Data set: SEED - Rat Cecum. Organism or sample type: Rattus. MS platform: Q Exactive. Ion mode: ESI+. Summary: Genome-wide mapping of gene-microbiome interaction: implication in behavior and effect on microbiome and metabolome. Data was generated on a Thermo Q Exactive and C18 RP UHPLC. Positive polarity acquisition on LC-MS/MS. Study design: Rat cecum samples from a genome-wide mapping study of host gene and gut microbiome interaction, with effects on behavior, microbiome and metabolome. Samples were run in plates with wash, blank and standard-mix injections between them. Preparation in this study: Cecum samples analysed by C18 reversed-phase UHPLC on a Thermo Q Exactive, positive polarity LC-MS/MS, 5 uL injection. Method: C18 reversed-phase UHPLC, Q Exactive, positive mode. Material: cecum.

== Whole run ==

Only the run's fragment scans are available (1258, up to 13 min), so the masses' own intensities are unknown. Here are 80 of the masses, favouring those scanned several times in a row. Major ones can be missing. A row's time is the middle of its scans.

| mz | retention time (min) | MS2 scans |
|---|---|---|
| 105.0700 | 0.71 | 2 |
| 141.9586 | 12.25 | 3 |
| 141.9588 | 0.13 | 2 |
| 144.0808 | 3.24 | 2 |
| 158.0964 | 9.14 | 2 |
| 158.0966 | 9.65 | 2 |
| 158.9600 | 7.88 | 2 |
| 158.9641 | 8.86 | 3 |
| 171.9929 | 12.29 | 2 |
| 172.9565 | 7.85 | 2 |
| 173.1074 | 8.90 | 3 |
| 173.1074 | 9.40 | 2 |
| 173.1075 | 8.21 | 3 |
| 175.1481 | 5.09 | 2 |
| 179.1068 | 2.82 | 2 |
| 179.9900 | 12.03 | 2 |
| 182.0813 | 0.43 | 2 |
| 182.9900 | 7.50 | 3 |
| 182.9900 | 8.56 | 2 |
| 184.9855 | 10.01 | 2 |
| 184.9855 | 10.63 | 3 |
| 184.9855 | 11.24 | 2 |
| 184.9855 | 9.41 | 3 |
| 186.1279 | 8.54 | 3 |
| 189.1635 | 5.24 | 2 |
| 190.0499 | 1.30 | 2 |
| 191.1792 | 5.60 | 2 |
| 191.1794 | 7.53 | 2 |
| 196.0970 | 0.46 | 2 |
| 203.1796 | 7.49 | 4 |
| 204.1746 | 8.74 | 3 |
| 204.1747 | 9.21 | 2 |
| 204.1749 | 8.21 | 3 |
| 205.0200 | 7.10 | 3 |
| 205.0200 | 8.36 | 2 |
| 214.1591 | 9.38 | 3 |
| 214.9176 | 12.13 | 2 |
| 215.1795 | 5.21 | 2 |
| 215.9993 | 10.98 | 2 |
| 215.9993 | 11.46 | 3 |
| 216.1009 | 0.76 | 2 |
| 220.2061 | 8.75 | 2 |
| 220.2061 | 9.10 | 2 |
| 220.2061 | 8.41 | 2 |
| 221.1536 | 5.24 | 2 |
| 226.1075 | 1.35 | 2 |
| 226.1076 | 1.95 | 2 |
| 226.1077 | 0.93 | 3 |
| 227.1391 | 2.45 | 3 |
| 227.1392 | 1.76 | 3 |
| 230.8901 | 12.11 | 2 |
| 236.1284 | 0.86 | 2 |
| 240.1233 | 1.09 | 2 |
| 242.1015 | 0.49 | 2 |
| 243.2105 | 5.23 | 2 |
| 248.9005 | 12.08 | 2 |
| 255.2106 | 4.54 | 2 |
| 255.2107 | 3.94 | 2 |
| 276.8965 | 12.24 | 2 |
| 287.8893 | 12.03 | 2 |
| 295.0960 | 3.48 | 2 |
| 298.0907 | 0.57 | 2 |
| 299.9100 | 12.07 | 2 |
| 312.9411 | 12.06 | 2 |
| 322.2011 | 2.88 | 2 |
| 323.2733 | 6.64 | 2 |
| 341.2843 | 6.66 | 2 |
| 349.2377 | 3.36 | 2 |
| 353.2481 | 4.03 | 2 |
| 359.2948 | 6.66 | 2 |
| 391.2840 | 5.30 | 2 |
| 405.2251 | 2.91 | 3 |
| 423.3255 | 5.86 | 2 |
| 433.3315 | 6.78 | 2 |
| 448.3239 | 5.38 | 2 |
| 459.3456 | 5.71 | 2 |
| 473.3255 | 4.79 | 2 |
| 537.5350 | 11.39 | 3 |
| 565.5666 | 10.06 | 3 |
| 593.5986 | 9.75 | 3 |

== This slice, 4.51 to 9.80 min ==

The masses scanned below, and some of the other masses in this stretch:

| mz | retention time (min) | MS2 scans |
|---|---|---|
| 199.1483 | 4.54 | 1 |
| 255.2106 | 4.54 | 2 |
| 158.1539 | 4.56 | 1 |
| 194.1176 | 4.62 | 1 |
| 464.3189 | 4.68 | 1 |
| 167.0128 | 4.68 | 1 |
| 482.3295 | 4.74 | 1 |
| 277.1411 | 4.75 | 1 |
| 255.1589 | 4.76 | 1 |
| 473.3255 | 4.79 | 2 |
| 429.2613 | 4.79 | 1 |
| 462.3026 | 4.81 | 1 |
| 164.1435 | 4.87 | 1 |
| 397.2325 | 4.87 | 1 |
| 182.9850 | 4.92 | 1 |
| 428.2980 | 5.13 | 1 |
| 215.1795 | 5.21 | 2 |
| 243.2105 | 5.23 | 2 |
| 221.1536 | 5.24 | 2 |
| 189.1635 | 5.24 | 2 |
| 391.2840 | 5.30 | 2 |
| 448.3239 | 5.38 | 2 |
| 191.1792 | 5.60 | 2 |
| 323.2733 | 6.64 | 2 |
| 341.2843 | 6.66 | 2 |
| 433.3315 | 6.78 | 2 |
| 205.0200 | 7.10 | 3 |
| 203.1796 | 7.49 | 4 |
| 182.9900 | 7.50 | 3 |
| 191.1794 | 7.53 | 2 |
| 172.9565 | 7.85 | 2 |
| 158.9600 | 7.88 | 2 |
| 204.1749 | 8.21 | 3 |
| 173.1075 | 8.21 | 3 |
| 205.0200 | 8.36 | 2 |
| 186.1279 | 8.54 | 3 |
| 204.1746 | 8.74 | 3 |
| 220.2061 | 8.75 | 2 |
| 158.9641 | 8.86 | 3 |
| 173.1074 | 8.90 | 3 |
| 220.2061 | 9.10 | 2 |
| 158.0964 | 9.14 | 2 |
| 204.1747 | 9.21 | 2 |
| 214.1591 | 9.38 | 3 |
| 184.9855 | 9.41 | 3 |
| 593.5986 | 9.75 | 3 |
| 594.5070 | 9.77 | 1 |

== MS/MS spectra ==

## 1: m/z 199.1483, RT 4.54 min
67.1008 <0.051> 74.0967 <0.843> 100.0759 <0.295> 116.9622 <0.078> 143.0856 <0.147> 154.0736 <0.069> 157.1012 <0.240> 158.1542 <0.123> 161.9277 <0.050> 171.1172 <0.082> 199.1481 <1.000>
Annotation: Tentative composition C15H19+.

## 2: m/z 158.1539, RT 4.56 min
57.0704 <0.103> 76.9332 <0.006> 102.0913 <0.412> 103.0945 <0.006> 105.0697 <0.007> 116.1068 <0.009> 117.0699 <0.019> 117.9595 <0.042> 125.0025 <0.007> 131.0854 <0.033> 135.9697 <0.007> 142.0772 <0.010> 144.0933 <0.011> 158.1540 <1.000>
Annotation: Likely formula C9H19NO ([M+H]+, ion C9H20NO+). A better scan would help confirm this. Confidence 0.93.
Peak formulas, by exact mass: 158.1540 = C9H20NO+ (precursor) | 102.0913 = C5H12NO+ (C4H8 lost) | 57.0704 = C4H9+ (C5H11NO lost)

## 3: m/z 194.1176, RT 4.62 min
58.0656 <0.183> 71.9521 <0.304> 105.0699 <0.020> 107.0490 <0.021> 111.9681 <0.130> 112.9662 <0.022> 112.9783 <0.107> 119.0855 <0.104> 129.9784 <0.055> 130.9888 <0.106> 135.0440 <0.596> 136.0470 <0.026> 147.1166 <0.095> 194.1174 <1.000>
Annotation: Likely formula C11H16NO2 ([M]+, ion C11H16NO2+). Confidence 0.80.
Peak formulas, by exact mass: 194.1174 = C11H16NO2+ (precursor) | 135.0440 = C8H7O2+ (C3H9N lost) | 119.0855 = C9H11+ (C2H5NO2 lost) | 58.0656 = C3H8N+ (C8H8O2 lost)
Structure candidates for C11H16NO2 [M]+, most likely first: (4-carboxyphenyl)methyl-trimethylazanium, C[N+](C)(C)Cc1ccc(C(=O)O)cc1: 0.48 | (3-carboxyphenyl)methyl-trimethylazanium, C[N+](C)(C)Cc1cccc(C(=O)O)c1: 0.03 | other: 0.49

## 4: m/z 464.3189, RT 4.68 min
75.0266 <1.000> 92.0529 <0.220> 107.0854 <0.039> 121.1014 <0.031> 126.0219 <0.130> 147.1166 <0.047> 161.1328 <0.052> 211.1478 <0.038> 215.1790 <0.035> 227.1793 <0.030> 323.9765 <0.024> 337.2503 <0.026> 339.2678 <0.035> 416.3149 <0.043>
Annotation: Tentative composition C27H46NO3S+. Confidence 0.69.
Peak formulas, by exact mass: 416.3149 = C26H42NO3+ (CH4S lost) | 161.1328 = C12H17+ | 147.1166 = C11H15+ | 126.0219 = C2H8NO3S+ | 92.0529 = C3H10NS+ | 75.0266 = C3H7S+
Structure candidates, most likely first: CSCCNC(=O)CCC(C)C1CCC2C3C(O)CC4CC(=O)CCC4(C)C3CCC12C as [M+H]+ (in silico): 0.11 | CSCCNC(=O)CCC(C)C1CCC2C3C(O)C(O)C4CC(O)CCC4(C)C3CCC12C as [M+H-H2O]+: 0.04 | other: 0.85

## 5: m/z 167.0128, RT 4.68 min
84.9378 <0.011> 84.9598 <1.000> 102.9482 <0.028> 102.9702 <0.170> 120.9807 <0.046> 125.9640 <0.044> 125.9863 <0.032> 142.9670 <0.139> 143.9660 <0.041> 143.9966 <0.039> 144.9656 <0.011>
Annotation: Reads as inorganic or metal-containing ion. Confidence 0.80.

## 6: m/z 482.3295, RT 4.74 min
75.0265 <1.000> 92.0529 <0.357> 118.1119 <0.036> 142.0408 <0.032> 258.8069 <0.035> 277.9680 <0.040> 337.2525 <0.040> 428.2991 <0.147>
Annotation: Tentatively CSCCNC(=O)CCC(C)C1CCC2C3C(O)C(O)C4CC(O)CCC4(C)C3CCC12C or a related isomer (C27H47NO4S, [M+H]+). Confidence 0.52. Class: Steroids and steroid derivatives.
Peak formulas, by exact mass: 428.2991 = C27H42NOS+ (3 H2O lost) | 337.2525 = C24H33O+ | 92.0529 = C3H10NS+ | 75.0265 = C3H7S+
Structure candidates for C27H47NO4S [M+H]+, most likely first: CSCCNC(=O)CCC(C)C1CCC2C3C(O)C(O)C4CC(O)CCC4(C)C3CCC12C: 0.41 | CSCCNC(=O)CCC(C)C1CCC2C3C(O)CC4CC(O)CCC4(C)C3CC(O)C12C: 0.23 | other: 0.36

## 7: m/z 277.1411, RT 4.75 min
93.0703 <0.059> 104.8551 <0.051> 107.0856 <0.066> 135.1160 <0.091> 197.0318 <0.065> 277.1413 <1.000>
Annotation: Tentative composition C14H22NaO4+. Confidence 0.59.
Peak formulas, by exact mass: 277.1413 = C14H22NaO4+ (precursor) | 135.1160 = C10H15+ (C4H7NaO4 lost) | 107.0856 = C8H11+ (C6H11NaO4 lost) | 93.0703 = C7H9+ (C7H13NaO4 lost)
Structure candidates for C14H22O4 [M+Na]+, most likely first: CC(=O)OC1CC2(C)C(OC(C)=O)CC1C2(C)C: 0.25 | aspergillide A, CC1CCCC=CC2CCC(O)C(CC(=O)O1)O2: 0.04 | [(2E,6E)-8-acetyloxy-3,7-dimethylocta-2,6-dienyl] acetate, CC(=O)OCC=C(C)CCC=C(C)COC(C)=O: 0.04 | other: 0.67

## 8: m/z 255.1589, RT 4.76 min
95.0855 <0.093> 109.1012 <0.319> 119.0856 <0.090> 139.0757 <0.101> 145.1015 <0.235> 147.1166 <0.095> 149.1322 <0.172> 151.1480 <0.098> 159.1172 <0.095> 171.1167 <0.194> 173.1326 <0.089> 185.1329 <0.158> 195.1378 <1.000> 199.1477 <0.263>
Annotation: Likely formula C14H22O4 ([M+H]+, ion C14H23O4+). Confidence 0.76.
Peak formulas, by exact mass: 195.1378 = C12H19O2+ (C2H4O2 lost) | 173.1326 = C13H17+ | 171.1167 = C13H15+ | 159.1172 = C12H15+ | 151.1480 = C11H19+ (C3H4O4 lost) | 149.1322 = C11H17+ (C3H6O4 lost) | 147.1166 = C11H15+ (C3H8O4 lost) | 145.1015 = C11H13+ | 139.0757 = C8H11O2+ (C6H12O2 lost) | 119.0856 = C9H11+ (C5H12O4 lost) | 109.1012 = C8H13+ (C6H10O4 lost) | 95.0855 = C7H11+ (C7H12O4 lost)

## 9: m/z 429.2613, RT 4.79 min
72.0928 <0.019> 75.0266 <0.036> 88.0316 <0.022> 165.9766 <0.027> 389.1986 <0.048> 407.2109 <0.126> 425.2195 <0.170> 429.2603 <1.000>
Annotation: Tentative composition C24H38NaO5+. A better scan would help confirm this.

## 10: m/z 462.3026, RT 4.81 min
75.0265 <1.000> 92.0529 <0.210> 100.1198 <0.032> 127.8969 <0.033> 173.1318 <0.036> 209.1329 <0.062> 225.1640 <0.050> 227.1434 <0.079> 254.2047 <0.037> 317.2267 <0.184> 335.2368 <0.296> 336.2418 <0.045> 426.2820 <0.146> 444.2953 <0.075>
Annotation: [M+H-H2O]+ of C27H45NO4S; best candidate, uncertain: CSCCNC(=O)CCC(C)C1CCC2C3C(=O)CC4CC(O)CCC4(C)C3CC(O)C12C. Confidence 0.58.
Peak formulas, by exact mass: 444.2953 = C27H42NO2S+ (H2O lost) | 426.2820 = C27H40NOS+ (2 H2O lost) | 335.2368 = C24H31O+ | 317.2267 = C24H29+ | 227.1434 = C16H19O+ | 225.1640 = C17H21+ | 209.1329 = C16H17+ | 92.0529 = C3H10NS+ | 75.0265 = C3H7S+
Structure candidates for C27H45NO4S [M+H-H2O]+, most likely first: CSCCNC(=O)CCC(C)C1CCC2C3C(=O)CC4CC(O)CCC4(C)C3CC(O)C12C: 0.58 | other: 0.42

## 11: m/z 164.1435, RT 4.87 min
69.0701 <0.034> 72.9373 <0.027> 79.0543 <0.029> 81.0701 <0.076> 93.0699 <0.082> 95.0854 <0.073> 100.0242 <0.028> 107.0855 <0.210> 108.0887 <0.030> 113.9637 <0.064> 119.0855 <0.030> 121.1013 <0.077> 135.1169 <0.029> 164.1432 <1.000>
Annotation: Ion formula C11H18N+; adduct and structure open. A better scan would help confirm this. Confidence 0.98.
Peak formulas, by exact mass: 164.1432 = C11H18N+ (precursor) | 135.1169 = C10H15+ (CH3N lost) | 121.1013 = C9H13+ (C2H5N lost) | 119.0855 = C9H11+ (C2H7N lost) | 107.0855 = C8H11+ (C3H7N lost) | 95.0854 = C7H11+ (C4H7N lost) | 93.0699 = C7H9+ (C4H9N lost) | 81.0701 = C6H9+ (C5H9N lost) | 79.0543 = C6H7+ (C5H11N lost) | 69.0701 = C5H9+ (C6H9N lost)

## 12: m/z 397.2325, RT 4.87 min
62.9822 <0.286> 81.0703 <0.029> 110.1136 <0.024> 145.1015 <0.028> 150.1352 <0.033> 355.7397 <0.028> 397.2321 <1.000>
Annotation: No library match. No formula scored well. By mass alone: 145.1015 C11H13+, 81.0703 C6H9+.

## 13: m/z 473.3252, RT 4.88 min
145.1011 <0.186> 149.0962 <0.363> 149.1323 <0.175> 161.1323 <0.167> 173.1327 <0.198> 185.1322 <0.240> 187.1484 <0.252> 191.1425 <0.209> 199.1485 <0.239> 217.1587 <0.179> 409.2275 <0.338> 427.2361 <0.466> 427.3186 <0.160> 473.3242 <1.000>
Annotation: Likely formula C29H44O5 ([M+H]+, ion C29H45O5+). A better scan would help confirm this. Confidence 0.83.
Peak formulas, by exact mass: 473.3242 = C29H45O5+ (precursor) | 217.1587 = C15H21O+ | 199.1485 = C15H19+ | 191.1425 = C13H19O+ | 187.1484 = C14H19+ | 185.1322 = C14H17+ | 173.1327 = C13H17+ | 161.1323 = C12H17+ | 149.1323 = C11H17+ | 149.0962 = C10H13O+ | 145.1011 = C11H13+

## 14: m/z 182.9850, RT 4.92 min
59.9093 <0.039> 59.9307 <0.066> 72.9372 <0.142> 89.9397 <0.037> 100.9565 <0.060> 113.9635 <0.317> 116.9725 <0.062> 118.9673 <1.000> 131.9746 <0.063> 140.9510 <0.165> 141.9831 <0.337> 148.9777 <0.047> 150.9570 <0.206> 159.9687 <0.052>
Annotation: Reads as inorganic or metal-containing ion. Confidence 0.80.

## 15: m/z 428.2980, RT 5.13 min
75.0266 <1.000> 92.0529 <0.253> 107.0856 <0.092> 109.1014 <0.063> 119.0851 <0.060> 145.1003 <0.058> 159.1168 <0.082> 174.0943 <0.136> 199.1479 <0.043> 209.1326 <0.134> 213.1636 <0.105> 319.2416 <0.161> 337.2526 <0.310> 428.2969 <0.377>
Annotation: Tentative composition C27H42NOS+. Confidence 0.51.
Peak formulas, by exact mass: 428.2969 = C27H42NOS+ (precursor) | 337.2526 = C24H33O+ (C3H9NS lost) | 319.2416 = C24H31+ | 213.1636 = C16H21+ | 209.1326 = C16H17+ | 199.1479 = C15H19+ | 174.0943 = C8H16NOS+ | 159.1168 = C12H15+ | 145.1003 = C11H13+ | 119.0851 = C9H11+ | 109.1014 = C8H13+ | 107.0856 = C8H11+ | 92.0529 = C3H10NS+ | 75.0266 = C3H7S+

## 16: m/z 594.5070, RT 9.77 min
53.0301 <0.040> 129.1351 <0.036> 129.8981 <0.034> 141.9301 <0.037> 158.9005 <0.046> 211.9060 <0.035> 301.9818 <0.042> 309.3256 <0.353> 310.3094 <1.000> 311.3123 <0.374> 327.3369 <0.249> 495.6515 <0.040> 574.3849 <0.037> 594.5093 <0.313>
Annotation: [M+Na]+ of Cer 34:0;O4, C34H69NO5. Another ion of the same compound would help confirm this. Confidence 0.92.
Peak formulas, by exact mass: 594.5093 = C34H69NNaO5+ (precursor) | 310.3094 = C20H40NO+

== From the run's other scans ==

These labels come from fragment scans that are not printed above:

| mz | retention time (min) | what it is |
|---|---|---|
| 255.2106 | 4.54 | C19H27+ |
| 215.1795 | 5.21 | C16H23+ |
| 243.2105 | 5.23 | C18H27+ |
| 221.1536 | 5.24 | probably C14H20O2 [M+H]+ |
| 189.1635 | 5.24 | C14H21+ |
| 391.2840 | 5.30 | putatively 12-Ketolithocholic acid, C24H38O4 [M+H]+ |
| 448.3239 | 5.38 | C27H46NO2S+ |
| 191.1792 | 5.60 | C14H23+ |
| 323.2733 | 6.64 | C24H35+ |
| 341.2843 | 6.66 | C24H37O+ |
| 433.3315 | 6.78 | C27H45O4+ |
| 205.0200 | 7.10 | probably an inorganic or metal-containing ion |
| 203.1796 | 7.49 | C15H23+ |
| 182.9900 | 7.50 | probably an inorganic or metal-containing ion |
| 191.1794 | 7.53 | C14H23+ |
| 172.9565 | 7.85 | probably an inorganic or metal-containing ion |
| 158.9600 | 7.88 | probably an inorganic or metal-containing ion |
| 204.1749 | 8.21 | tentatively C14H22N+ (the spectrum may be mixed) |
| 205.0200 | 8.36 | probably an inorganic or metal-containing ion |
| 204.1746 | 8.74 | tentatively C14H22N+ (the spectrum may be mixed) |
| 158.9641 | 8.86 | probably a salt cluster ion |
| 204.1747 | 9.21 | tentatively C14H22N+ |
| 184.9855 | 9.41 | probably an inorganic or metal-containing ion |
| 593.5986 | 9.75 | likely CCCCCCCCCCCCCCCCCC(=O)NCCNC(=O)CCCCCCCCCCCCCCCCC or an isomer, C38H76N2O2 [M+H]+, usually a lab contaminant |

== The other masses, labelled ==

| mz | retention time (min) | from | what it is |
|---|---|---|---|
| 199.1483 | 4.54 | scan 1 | tentatively C15H19+ |
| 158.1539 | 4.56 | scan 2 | probably C9H19NO [M+H]+ |
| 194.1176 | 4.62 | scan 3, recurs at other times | probably C11H16NO2 [M]+ (perhaps background, or a peak's tail) |
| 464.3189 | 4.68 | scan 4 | tentatively C27H46NO3S+ |
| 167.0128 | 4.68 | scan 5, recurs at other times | probably an inorganic or metal-containing ion (perhaps background, or a peak's tail) |
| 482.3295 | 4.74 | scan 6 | tentatively CSCCNC(=O)CCC(C)C1CCC2C3C(O)C(O)C4CC(O)CCC4(C)C3CCC12C or an isomer, C27H47NO4S [M+H]+ |
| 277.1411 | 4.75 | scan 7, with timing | probably [M+Na]+ of the molecule that gives 255.1589 (C14H22O4) |
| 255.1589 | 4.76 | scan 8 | probably C14H22O4 [M+H]+ |
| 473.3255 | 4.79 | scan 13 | probably C29H44O5 [M+H]+ |
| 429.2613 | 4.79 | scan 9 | tentatively C24H38NaO5+ |
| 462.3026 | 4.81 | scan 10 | tentatively CSCCNC(=O)CCC(C)C1CCC2C3C(=O)CC4CC(O)CCC4(C)C3CC(O)C12C, C27H45NO4S [M+H-H2O]+ |
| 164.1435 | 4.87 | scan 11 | probably C11H18N+ |
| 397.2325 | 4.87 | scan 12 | unknown |
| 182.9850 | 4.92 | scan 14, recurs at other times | probably an inorganic or metal-containing ion (perhaps background, or a peak's tail) |
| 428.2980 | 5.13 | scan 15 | tentatively C27H42NOS+ |
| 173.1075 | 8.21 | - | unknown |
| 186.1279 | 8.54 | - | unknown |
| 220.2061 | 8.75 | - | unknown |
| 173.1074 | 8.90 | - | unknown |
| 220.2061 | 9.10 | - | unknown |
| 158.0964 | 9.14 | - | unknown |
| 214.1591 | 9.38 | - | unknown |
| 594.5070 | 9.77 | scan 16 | likely Cer 34:0;O4, C34H69NO5 [M+Na]+ |

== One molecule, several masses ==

- At 4.76 min, 2 masses probably come from one molecule, C14H22O4: 255.1589 [M+H]+ and 277.1411 [M+Na]+.